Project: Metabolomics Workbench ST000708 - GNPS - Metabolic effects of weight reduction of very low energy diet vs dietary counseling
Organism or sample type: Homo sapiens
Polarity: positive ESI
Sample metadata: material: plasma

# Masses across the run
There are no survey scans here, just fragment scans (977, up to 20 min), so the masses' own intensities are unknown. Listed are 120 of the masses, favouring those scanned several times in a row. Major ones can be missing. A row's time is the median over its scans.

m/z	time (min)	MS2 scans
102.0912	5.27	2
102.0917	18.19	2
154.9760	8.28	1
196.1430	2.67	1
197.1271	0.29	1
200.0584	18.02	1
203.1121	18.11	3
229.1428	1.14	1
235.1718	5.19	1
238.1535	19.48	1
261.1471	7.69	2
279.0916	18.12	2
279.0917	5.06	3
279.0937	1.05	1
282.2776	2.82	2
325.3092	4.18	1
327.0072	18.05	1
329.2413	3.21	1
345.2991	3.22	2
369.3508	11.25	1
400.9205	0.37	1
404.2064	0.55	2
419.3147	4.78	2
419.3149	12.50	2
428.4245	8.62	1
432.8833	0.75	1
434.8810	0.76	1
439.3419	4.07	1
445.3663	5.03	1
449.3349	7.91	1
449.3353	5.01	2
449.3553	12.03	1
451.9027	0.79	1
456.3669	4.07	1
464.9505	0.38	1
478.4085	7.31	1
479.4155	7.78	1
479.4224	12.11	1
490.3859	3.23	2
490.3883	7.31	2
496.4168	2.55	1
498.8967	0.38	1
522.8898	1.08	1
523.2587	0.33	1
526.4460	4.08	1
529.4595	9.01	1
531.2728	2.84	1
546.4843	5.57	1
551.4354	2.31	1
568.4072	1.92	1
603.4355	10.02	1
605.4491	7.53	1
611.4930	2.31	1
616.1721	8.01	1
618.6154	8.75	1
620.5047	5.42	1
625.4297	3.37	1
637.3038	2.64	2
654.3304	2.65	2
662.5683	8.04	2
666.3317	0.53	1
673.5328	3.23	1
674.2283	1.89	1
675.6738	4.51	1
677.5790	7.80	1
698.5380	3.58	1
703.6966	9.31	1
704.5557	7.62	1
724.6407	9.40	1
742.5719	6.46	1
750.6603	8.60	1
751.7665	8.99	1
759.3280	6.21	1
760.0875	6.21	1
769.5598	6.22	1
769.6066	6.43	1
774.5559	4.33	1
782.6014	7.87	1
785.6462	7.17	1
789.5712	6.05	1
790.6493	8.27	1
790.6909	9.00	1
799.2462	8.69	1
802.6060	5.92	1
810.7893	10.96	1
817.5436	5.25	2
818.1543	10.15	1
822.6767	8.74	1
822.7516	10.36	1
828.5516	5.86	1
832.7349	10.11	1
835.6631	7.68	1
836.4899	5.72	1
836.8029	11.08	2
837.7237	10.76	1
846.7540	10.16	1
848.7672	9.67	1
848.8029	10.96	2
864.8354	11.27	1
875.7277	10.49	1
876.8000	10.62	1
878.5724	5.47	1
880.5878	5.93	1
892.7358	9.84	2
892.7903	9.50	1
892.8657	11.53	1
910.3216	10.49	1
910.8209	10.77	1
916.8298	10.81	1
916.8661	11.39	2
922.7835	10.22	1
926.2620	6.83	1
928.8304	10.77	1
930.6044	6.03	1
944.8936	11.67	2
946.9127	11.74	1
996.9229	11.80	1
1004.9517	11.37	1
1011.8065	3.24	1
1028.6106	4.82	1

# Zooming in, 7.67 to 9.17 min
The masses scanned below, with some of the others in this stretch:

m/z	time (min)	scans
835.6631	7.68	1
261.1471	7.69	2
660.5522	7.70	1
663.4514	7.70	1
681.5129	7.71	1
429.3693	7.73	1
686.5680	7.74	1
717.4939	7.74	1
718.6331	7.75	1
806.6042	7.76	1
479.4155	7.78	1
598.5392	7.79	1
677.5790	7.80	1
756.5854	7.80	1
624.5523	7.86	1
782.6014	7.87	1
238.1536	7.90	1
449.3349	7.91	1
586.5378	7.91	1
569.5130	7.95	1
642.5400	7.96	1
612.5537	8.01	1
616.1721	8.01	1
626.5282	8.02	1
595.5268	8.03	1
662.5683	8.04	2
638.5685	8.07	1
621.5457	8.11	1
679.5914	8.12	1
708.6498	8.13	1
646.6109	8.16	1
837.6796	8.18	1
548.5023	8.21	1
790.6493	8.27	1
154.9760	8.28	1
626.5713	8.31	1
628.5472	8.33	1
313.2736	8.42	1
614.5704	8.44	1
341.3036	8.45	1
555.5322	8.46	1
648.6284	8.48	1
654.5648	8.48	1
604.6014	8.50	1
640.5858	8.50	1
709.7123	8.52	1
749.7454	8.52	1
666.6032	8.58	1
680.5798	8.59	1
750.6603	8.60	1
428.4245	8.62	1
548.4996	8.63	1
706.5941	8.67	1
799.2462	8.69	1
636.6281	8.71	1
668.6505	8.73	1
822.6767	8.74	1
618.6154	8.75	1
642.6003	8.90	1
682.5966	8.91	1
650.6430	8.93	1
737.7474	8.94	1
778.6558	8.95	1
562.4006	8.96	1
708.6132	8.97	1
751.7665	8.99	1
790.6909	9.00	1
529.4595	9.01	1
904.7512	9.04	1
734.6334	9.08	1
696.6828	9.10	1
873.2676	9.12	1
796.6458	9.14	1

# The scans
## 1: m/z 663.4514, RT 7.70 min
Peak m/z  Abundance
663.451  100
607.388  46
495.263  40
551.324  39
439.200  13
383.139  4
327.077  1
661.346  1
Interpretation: Level 2: Tris(2,4-di-tert-butylphenyl)phosphate | C42H63O4P | [M+H]+ | CC(C)(C)c1ccc(OP(=O)(Oc2ccc(C(C)(C)C)cc2C(C)(C)C)Oc2ccc(C(C)(C)C)cc2C(C)(C)C)c(C(C)(C)C)c1 A positional isomer or stereoisomer could give the same spectrum.
Peak assignments:
383.139 C22H24O4P+
439.200 C26H32O4P+
495.263 C30H40O4P+
551.324 C34H48O4P+
607.388 C38H56O4P+
663.451 C42H64O4P+ precursor

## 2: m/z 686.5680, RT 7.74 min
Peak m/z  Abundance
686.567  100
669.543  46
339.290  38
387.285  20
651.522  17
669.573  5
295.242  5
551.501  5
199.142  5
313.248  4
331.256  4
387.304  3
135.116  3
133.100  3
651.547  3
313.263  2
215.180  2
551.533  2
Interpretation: Ion C43H76NO5+, likely [M+NH4]+ of C43H72O5; structure open. Class: Glycerolipids.
Peak assignments:
133.100 C10H13+
135.116 C10H15+
295.242 C22H31+
339.290 C21H39O3+
551.501 C35H67O4+
669.543 C43H73O5+
686.567 C43H76NO5+ precursor

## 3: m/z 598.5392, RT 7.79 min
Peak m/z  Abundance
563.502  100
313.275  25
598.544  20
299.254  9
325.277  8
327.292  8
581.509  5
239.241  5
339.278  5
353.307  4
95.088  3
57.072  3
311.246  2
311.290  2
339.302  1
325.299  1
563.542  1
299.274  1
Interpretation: Ion C36H72NO5+, likely [M+NH4]+ of C36H68O5; structure open. Class: Glycerolipids.
Peak assignments:
313.275 C19H37O3+
563.502 C36H67O4+
598.544 C36H72NO5+ precursor

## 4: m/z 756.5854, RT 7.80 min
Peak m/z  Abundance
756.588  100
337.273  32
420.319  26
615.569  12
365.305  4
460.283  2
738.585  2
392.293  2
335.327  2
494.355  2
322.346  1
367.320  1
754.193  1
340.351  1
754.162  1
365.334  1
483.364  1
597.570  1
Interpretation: The ion is C43H83NO7P+. Class: Glycerophospholipids.
Peak assignments:
337.273 C21H37O3+
365.305 C23H41O3+
460.283 C23H43NO6P+
615.569 C41H75O3+
756.588 C43H83NO7P+ precursor

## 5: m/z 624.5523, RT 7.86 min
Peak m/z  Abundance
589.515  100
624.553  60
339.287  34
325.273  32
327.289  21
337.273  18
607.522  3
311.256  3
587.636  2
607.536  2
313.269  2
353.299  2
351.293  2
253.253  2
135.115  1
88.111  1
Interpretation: Fragments are those of a diacylglycerol. Mass fits DG 35:2, C38H70O5, as [M+NH4]+.
Peak assignments:
325.273 C20H37O3+
327.289 C20H39O3+
337.273 C21H37O3+
339.287 C21H39O3+
589.515 C38H69O4+
624.553 C38H74NO5+ precursor

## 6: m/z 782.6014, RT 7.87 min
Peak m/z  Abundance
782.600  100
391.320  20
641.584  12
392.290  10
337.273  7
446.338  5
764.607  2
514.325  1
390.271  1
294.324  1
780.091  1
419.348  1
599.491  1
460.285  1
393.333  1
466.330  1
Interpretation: Ion C45H85NO7P+, likely [M+H]+ of C45H84NO7P; structure open. Class: Glycerophospholipids.
Peak assignments:
337.273 C21H37O3+
391.320 C25H43O3+
392.290 C20H43NO4P+
446.338 C24H49NO4P+
514.325 C27H49NO6P+
641.584 C43H77O3+
782.600 C45H85NO7P+ precursor

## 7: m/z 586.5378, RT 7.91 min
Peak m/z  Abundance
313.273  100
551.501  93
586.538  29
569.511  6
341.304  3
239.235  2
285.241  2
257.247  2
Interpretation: Lipid: DG 16:0_16:0 (C35H68O5, [M+NH4]+).
Peak assignments:
313.273 C19H37O3+
551.501 C35H67O4+
569.511 C35H69O5+
586.538 C35H72NO5+ precursor

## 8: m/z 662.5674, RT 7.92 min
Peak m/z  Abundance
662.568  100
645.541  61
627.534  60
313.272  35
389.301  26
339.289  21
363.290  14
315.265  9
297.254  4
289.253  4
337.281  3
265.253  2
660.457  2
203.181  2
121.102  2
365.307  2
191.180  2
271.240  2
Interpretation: [M+NH4]+ of DG 38:4, C41H72O5 (rule-based lipid annotation).
Peak assignments:
289.253 C20H33O+
313.272 C19H37O3+
339.289 C21H39O3+
363.290 C23H39O3+
627.534 C41H71O4+
645.541 C41H73O5+
662.568 C41H76NO5+ precursor

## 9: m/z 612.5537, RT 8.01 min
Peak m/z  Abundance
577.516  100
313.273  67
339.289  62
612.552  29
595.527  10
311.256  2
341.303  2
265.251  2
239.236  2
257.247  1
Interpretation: Lipid: DG 16:0_18:1 (C37H70O5, [M+NH4]+).
Peak assignments:
313.273 C19H37O3+
339.289 C21H39O3+
577.516 C37H69O4+
595.527 C37H71O5+
612.552 C37H74NO5+ precursor

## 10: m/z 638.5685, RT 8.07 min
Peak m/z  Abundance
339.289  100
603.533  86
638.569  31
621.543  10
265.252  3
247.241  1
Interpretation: [M+NH4]+ of DG 18:1_18:1, C39H72O5 (rule-based lipid annotation). Double-bond positions are not determined.
Peak assignments:
339.289 C21H39O3+
603.533 C39H71O4+
621.543 C39H73O5+
638.569 C39H76NO5+ precursor

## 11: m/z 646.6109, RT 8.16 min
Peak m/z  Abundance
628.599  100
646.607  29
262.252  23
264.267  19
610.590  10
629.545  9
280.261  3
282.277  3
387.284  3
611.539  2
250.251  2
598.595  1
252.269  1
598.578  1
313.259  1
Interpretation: Ion C42H80NO3+, likely [M+H]+ of C42H79NO3; structure open. Class: Sphingolipids.
Peak assignments:
262.252 C18H32N+
264.267 C18H34N+
610.590 C42H76NO+
628.599 C42H78NO2+
646.607 C42H80NO3+ precursor

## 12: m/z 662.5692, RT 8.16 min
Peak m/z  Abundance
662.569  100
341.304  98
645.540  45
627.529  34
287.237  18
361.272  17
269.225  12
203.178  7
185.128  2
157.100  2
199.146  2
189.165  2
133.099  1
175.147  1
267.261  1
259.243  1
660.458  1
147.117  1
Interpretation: diacylglycerol; DG 18:0_20:4; C41H72O5; [M+NH4]+.
Peak assignments:
203.178 C15H23+
269.225 C20H29+
287.237 C20H31O+
341.304 C21H41O3+
361.272 C23H37O3+
645.540 C41H73O5+
662.569 C41H76NO5+ precursor

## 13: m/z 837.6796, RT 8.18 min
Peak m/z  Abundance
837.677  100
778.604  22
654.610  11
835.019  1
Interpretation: Lipid SM 42:1;O2 (C47H95N2O6P, [M+Na]+); chains and positions are not fixed.
Peak assignments:
778.604 C44H86NNaO6P+
837.677 C47H95N2NaO6P+ precursor

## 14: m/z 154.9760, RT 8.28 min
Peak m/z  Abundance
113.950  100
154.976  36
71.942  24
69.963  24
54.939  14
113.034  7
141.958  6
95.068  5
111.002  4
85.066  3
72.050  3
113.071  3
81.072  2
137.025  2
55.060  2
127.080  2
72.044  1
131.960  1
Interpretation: Likely inorganic or metal-containing ion.

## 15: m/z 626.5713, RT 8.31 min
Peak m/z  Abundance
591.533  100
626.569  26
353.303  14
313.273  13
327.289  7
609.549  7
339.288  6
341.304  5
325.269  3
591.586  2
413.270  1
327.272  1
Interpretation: Ion C38H76NO5+, likely [M+NH4]+ of C38H72O5; structure open. Class: Glycerolipids.
Peak assignments:
313.273 C19H37O3+
327.289 C20H39O3+
339.288 C21H39O3+
341.304 C21H41O3+
353.303 C22H41O3+
591.533 C38H71O4+
626.569 C38H76NO5+ precursor

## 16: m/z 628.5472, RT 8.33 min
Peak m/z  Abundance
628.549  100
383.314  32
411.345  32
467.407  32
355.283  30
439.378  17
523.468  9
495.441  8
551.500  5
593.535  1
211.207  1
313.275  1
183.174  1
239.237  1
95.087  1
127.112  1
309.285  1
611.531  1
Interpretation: Level 3: TG 34:0 | C37H70O6 | [M+NH4]+.
Peak assignments:
355.283 C21H39O4+
383.314 C23H43O4+
411.345 C25H47O4+
439.378 C27H51O4+
467.407 C29H55O4+
495.441 C31H59O4+
523.468 C33H63O4+
551.500 C35H67O4+
628.549 C37H74NO6+ precursor

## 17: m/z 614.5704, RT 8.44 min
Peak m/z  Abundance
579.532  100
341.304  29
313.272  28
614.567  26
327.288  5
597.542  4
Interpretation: [M+NH4]+ of DG 16:0_18:0, C37H72O5 (rule-based lipid annotation).
Peak assignments:
313.272 C19H37O3+
327.288 C20H39O3+
341.304 C21H41O3+
579.532 C37H71O4+
597.542 C37H73O5+
614.567 C37H76NO5+ precursor

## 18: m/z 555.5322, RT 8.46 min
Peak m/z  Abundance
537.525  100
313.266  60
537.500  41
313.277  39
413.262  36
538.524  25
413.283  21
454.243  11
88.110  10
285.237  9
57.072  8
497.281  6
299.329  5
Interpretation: Ion formula probably C35H71O4+.

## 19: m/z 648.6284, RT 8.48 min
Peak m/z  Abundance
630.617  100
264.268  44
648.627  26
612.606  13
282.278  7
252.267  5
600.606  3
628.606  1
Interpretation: Fragments are those of a ceramide. Mass fits Cer 18:1;O2/24:1, C42H81NO3, as [M+H]+.
Peak assignments:
252.267 C17H34N+
264.268 C18H34N+
282.278 C18H36NO+
612.606 C42H78NO+
630.617 C42H80NO2+
648.627 C42H82NO3+ precursor

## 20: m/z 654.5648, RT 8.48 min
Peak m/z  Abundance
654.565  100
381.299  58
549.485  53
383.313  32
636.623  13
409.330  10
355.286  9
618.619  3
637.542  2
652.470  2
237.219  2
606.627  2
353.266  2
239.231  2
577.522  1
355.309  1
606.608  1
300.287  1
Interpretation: Ion C39H76NO6+, likely [M+NH4]+ of C39H72O6; structure open. Class: Glycerolipids.
Peak assignments:
355.286 C24H37NO+•
381.299 C23H41O4+
383.313 C23H43O4+
409.330 C25H45O4+
549.485 C35H65O4+
637.542 C39H73O6+
654.565 C39H76NO6+ precursor

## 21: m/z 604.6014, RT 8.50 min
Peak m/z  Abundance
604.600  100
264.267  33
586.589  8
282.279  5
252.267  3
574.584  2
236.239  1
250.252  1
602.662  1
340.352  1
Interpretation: The ion is C40H78NO2+.
Peak assignments:
252.267 C17H34N+
264.267 C18H34N+
282.279 C18H36NO+
586.589 C40H76NO+
604.600 C40H78NO2+ precursor

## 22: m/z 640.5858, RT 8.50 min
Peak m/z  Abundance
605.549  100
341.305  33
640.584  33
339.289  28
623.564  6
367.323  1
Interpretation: Lipid: DG 18:0_18:1 (C39H74O5, [M+NH4]+).
Peak assignments:
339.289 C21H39O3+
341.305 C21H41O3+
605.549 C39H73O4+
640.584 C39H78NO5+ precursor

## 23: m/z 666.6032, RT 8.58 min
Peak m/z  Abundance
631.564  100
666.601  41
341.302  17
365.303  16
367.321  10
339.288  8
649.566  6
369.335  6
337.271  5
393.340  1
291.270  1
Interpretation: Ion C41H80NO5+, likely [M+NH4]+ of C41H76O5; structure open. Class: Glycerolipids.
Peak assignments:
339.288 C21H39O3+
365.303 C23H41O3+
367.321 C23H43O3+
369.335 C23H45O3+
631.564 C41H75O4+
666.601 C41H80NO5+ precursor

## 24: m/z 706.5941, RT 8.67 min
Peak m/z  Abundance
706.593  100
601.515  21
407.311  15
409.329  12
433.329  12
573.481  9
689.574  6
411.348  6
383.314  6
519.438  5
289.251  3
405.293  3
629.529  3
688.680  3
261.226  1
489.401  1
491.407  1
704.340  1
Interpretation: [M+NH4]+ of TG 40:3, C43H76O6 (rule-based lipid annotation).
Peak assignments:
289.251 C20H33O+
383.314 C23H43O4+
409.329 C25H45O4+
411.348 C25H47O4+
433.329 C27H45O4+
491.407 C31H55O4+
519.438 C33H59O4+
601.515 C39H69O4+
689.574 C43H77O6+
706.593 C43H80NO6+ precursor

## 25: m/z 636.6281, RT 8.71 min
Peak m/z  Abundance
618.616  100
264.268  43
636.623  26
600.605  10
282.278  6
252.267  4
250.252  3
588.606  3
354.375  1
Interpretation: Level 3: Cer 18:1;O2/23:0 | C41H81NO3 | [M+H]+.
Peak assignments:
264.268 C18H34N+
282.278 C18H36NO+
600.605 C41H78NO+
618.616 C41H80NO2+
636.623 C41H82NO3+ precursor

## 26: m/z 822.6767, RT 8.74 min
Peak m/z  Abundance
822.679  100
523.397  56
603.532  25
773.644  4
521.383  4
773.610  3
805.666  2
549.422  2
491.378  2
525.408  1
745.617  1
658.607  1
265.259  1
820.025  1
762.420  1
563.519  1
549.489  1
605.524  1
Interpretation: Ion C49H92NO8+, likely [M+NH4]+ of C49H88O8; structure open. Class: Glycerolipids.
Peak assignments:
521.383 C31H53O6+
523.397 C31H55O6+
603.532 C39H71O4+
822.679 C49H92NO8+ precursor

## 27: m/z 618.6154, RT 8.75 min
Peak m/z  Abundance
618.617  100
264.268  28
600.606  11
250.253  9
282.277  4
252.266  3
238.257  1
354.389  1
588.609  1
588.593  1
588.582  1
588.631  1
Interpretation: Elutes with scan 25, and the two masses fit one molecule, C41H81NO3, as [M+H]+ there and [M+H-H2O]+ here. So this ion is probably C41H80NO2+.
Peak assignments:
250.253 C17H32N+
264.268 C18H34N+
282.277 C18H36NO+
600.606 C41H78NO+
618.617 C41H80NO2+ precursor

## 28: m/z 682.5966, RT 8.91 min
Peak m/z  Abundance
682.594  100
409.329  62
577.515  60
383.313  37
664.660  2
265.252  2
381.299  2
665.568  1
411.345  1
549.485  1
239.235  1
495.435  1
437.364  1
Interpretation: Ion C41H80NO6+, likely [M+NH4]+ of C41H76O6; structure open. Class: Glycerolipids.
Peak assignments:
383.313 C23H43O4+
409.329 C25H45O4+
577.515 C37H69O4+
682.594 C41H80NO6+ precursor

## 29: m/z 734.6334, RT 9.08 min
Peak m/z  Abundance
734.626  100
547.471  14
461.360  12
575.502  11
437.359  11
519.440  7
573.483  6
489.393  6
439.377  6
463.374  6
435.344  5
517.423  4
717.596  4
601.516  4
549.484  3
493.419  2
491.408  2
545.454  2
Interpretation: Ion C45H84NO6+, likely [M+NH4]+ of C45H80O6; structure open. Class: Glycerolipids.
Peak assignments:
435.344 C27H47O4+
437.359 C27H49O4+
439.377 C27H51O4+
461.360 C29H49O4+
463.374 C29H51O4+
489.393 C31H53O4+
491.408 C31H55O4+
517.423 C33H57O4+
519.440 C33H59O4+
545.454 C35H61O4+
547.471 C35H63O4+
549.484 C35H65O4+
573.483 C37H65O4+
575.502 C37H67O4+
601.516 C39H69O4+
734.626 C45H84NO6+ precursor

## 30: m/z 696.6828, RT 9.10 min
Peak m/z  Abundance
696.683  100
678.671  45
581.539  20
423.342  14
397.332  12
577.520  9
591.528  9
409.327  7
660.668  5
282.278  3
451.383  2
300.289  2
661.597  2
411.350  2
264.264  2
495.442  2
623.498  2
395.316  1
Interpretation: Ion C44H90NO4+, likely [M+H]+ of C44H89NO4; structure open.

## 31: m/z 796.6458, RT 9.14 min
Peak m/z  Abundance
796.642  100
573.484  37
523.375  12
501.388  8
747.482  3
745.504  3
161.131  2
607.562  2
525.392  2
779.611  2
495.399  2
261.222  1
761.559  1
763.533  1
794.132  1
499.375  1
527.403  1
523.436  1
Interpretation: Ion formula probably C50H86NO6+.
Peak assignments:
161.131 C12H17+
523.375 C34H51O4+
525.392 C34H53O4+
573.484 C37H65O4+
607.562 C39H75O4+
796.642 C50H86NO6+ precursor

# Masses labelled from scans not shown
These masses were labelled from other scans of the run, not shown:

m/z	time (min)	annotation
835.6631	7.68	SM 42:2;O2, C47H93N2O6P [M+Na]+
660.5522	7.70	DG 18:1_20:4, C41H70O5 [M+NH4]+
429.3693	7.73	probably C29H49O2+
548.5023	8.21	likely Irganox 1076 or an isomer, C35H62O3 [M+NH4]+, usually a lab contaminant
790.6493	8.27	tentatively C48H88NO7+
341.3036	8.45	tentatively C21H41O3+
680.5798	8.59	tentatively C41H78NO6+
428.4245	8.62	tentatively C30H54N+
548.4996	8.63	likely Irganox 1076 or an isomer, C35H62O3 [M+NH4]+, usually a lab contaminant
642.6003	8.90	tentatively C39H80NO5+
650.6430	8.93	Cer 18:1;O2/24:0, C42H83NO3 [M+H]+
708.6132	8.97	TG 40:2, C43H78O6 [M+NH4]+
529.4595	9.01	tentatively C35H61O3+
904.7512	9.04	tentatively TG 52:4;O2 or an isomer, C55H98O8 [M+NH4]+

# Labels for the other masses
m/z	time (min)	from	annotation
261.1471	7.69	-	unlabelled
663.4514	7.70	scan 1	putatively Tris(2,4-di-tert-butylphenyl)phosphate, C42H63O4P [M+H]+, usually a lab contaminant
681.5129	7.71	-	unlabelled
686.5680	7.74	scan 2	probably C43H72O5 [M+NH4]+
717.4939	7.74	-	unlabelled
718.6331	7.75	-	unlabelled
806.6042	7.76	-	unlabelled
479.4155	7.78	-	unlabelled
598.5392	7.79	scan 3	probably C36H68O5 [M+NH4]+
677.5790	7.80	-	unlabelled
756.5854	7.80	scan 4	C43H83NO7P+
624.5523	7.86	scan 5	DG 35:2, C38H70O5 [M+NH4]+
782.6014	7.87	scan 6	probably C45H84NO7P [M+H]+
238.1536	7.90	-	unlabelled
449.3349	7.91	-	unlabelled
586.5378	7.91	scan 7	DG 16:0_16:0, C35H68O5 [M+NH4]+
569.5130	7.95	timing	probably [M+H]+ of the molecule that gives 586.5378 (DG 16:0_16:0)
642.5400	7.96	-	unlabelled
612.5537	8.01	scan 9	DG 16:0_18:1, C37H70O5 [M+NH4]+
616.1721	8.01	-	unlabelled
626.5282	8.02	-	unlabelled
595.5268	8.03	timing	probably [M+H]+ of the molecule that gives 612.5537 (DG 16:0_18:1)
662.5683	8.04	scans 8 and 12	DG 38:4, C41H72O5 [M+NH4]+
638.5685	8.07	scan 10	DG 18:1_18:1, C39H72O5 [M+NH4]+
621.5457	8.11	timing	probably [M+H]+ of the molecule that gives 638.5685 (DG 18:1_18:1)
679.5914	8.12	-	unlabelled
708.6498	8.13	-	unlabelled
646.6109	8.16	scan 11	probably C42H79NO3 [M+H]+
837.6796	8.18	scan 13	SM 42:1;O2, C47H95N2O6P [M+Na]+
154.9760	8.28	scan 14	probably an inorganic or metal-containing ion
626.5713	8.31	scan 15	probably C38H72O5 [M+NH4]+
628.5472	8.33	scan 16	TG 34:0, C37H70O6 [M+NH4]+
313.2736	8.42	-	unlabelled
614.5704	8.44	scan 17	DG 16:0_18:0, C37H72O5 [M+NH4]+
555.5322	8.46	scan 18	tentatively C35H71O4+
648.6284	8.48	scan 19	Cer 18:1;O2/24:1, C42H81NO3 [M+H]+
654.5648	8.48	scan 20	probably C39H72O6 [M+NH4]+
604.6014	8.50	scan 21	C40H78NO2+
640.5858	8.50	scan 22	DG 18:0_18:1, C39H74O5 [M+NH4]+
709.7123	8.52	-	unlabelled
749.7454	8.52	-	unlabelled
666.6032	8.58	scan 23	probably C41H76O5 [M+NH4]+
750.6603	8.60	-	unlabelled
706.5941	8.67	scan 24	TG 40:3, C43H76O6 [M+NH4]+
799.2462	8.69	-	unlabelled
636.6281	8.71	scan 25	Cer 18:1;O2/23:0, C41H81NO3 [M+H]+
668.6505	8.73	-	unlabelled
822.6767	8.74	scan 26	probably C49H88O8 [M+NH4]+
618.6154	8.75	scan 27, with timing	probably [M+H-H2O]+ of the molecule that gives 636.6281 (Cer 18:1;O2/23:0)
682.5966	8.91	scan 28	probably C41H76O6 [M+NH4]+
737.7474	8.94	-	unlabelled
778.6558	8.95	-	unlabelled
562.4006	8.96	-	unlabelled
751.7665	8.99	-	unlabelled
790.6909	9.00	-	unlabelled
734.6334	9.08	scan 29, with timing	probably C45H80O6 [M+NH4]+, though it may just be [M+K]+ of the molecule that gives 696.6828 (C44H89NO4)
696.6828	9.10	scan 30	probably C44H89NO4 [M+H]+
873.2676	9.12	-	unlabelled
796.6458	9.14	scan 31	tentatively C50H86NO6+

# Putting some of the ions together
- At 7.91 min, 2 masses probably come from one molecule, DG 16:0_16:0 (C35H68O5): 586.5378 [M+NH4]+ and 569.5130 [M+H]+.
- At 8.01 min, 2 masses probably come from one molecule, DG 16:0_18:1 (C37H70O5): 612.5537 [M+NH4]+ and 595.5268 [M+H]+.
- At 8.07 min, 2 masses probably come from one molecule, DG 18:1_18:1 (C39H72O5): 638.5685 [M+NH4]+ and 621.5457 [M+H]+.
- At 8.71 min, 2 masses probably come from one molecule, Cer 18:1;O2/23:0 (C41H81NO3): 636.6281 [M+H]+ and 618.6154 [M+H-H2O]+.